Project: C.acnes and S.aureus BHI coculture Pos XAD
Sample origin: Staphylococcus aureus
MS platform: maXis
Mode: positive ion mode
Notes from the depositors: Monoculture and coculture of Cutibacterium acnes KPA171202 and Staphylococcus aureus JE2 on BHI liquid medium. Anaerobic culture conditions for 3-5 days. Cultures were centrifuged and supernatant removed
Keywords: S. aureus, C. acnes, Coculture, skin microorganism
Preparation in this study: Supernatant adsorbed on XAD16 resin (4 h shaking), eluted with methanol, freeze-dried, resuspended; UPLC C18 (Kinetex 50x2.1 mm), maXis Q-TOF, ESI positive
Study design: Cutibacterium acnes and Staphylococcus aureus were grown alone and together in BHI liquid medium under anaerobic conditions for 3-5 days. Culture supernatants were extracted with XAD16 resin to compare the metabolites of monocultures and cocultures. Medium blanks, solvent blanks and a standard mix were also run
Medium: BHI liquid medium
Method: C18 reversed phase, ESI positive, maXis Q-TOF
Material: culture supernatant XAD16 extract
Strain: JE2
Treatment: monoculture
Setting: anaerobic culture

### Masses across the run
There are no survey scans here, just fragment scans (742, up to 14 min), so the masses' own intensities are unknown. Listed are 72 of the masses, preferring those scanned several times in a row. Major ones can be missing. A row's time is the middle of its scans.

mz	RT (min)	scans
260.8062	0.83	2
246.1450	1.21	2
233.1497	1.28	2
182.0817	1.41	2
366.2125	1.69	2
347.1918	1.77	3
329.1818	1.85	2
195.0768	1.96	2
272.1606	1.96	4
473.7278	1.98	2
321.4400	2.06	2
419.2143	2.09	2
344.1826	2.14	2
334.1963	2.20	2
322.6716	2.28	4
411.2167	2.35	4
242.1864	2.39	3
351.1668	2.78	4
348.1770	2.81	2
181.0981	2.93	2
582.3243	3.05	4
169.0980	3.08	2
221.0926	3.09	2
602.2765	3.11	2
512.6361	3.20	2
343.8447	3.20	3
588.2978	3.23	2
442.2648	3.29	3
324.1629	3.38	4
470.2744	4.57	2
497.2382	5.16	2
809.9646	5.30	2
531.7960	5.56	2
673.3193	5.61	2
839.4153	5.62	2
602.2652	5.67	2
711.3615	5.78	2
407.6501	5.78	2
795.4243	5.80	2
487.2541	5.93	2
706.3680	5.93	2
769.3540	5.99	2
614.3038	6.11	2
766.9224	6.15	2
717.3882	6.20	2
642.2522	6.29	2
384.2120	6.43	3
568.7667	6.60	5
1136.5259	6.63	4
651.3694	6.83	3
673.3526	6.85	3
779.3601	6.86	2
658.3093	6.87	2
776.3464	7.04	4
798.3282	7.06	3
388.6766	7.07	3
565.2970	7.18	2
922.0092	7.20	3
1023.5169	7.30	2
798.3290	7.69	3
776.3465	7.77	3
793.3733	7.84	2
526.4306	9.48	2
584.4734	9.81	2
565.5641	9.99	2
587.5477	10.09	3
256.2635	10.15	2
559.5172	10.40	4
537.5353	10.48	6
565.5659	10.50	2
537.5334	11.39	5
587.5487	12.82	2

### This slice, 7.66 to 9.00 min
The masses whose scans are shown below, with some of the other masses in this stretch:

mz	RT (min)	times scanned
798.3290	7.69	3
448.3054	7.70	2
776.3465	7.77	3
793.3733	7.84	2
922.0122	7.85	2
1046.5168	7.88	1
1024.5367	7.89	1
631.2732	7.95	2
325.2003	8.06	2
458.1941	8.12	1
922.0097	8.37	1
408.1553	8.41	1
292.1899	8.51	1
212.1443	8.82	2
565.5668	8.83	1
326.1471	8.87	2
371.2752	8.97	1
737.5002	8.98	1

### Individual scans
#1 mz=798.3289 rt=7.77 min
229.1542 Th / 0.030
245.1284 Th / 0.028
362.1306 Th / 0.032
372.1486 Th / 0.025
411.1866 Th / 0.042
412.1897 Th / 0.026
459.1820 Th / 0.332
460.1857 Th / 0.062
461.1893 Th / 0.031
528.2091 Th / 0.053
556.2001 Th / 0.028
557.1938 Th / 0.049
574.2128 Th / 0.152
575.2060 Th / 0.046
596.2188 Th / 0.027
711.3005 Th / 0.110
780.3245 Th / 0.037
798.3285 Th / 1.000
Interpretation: C35H49N7NaO13+; most likely C35H49N7O13 as [M+Na]+. No structure assigned. Estimated probability 0.88. Class: Polypeptides. This ion alone may not settle the call.

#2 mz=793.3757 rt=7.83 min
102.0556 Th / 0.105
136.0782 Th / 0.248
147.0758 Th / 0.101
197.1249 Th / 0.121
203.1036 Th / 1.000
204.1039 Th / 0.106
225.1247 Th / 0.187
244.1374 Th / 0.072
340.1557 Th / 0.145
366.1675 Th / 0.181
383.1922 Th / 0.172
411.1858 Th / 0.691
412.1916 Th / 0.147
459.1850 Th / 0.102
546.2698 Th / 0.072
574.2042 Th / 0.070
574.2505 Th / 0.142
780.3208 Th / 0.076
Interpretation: C35H53N8O13+; most likely C35H49N7O13 as [M+NH4]+. No structure assigned. Estimated probability 0.70.
Assigned peaks: 225.1247: C14H15N3+• | 203.1036: C9H11N6+ | 147.0758: C5H11N2O3+ | 102.0556: C4H8NO2+

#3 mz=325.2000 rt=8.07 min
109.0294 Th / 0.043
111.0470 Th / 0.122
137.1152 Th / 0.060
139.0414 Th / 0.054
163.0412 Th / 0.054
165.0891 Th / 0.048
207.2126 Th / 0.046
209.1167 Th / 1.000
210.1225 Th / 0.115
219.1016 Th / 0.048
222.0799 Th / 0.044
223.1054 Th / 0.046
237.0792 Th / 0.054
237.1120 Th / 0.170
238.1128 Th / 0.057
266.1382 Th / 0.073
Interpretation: C18H29O5+; most likely C18H28O5 as [M+H]+. No structure assigned. This scan alone may not settle the call. Estimated probability 0.78.
Assigned peaks: 237.1120: C13H17O4+ | 209.1167: C12H17O3+

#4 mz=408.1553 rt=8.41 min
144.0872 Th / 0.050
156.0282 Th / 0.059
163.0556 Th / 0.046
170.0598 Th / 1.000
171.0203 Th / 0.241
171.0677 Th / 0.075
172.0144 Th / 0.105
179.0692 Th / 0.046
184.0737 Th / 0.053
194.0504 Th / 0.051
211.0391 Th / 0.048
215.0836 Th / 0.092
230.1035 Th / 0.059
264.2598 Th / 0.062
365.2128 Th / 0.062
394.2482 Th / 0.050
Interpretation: C22H22N3O5+; most likely C22H21N3O5 as [M+H]+. No structure assigned. This scan alone may not settle the call. Estimated probability 0.73.
Assigned peaks: 215.0836: C17H11+ | 211.0391: C13H7O3+ | 179.0692: C10H11O3+ | 170.0598: C11H8NO+ | 156.0282: C6H6NO4+

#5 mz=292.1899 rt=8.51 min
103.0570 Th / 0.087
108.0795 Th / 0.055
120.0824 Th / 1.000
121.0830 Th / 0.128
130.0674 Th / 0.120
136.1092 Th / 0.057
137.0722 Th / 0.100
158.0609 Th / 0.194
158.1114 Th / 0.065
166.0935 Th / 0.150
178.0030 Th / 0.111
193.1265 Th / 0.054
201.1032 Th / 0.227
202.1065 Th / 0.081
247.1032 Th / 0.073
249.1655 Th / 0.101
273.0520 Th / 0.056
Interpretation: The ion is C17H26NO3+. This scan alone may not settle the call. Some main peaks are unassigned, so the spectrum may be mixed.

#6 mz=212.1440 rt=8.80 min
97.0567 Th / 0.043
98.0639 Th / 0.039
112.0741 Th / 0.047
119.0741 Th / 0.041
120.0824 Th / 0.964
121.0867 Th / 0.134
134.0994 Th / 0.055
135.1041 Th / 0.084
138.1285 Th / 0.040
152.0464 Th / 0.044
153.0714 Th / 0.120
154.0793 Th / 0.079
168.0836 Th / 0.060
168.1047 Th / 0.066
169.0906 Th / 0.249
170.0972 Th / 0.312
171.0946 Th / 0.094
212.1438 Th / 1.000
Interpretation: The ion is C15H18N+. This scan alone may not settle the call.

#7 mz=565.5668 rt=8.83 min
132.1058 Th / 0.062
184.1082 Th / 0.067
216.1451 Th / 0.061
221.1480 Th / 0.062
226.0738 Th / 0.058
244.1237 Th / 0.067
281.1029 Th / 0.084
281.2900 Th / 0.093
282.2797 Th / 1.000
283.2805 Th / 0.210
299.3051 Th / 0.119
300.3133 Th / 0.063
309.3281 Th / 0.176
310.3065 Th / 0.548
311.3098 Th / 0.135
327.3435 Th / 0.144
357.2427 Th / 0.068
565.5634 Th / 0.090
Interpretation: The ion is C36H73N2O2+. This scan alone may not settle the call.

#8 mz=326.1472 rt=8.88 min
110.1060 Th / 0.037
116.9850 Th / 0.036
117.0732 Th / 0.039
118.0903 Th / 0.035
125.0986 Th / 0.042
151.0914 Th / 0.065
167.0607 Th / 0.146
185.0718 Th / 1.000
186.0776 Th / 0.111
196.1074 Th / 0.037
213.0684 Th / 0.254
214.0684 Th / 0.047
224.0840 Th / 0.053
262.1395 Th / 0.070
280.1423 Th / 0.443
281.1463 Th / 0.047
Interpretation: Ion formula probably C18H20N3O3+. This scan alone may not settle the call.

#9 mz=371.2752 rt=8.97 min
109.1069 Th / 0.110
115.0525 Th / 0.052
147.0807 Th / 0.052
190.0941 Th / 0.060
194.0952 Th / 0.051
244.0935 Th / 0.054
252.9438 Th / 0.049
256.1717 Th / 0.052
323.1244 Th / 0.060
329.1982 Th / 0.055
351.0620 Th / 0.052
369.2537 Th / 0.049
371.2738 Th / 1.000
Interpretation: Ion formula probably C19H40NaO5+. This ion alone may not settle the call.

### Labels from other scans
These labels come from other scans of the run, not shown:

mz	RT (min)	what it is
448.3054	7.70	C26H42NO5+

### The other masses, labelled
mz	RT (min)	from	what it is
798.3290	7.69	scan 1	probably C35H49N7O13 [M+Na]+
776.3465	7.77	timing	probably [M+H]+ of the molecule that gives 793.3733 (C35H49N7O13)
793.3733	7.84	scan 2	probably C35H49N7O13 [M+NH4]+
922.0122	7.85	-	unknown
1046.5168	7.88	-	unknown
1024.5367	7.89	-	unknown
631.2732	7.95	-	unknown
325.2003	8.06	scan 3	probably C18H28O5 [M+H]+
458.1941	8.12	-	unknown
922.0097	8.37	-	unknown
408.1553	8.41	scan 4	probably C22H21N3O5 [M+H]+
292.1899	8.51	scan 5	probably C17H26NO3+ (the spectrum may be mixed)
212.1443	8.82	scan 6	probably C15H18N+
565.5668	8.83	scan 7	probably C36H73N2O2+
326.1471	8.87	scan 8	tentatively C18H20N3O3+
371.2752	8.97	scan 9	tentatively C19H40NaO5+
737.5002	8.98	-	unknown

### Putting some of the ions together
- At 7.84 min, 2 masses probably come from one molecule, C35H49N7O13: 793.3733 [M+NH4]+ and 776.3465 [M+H]+.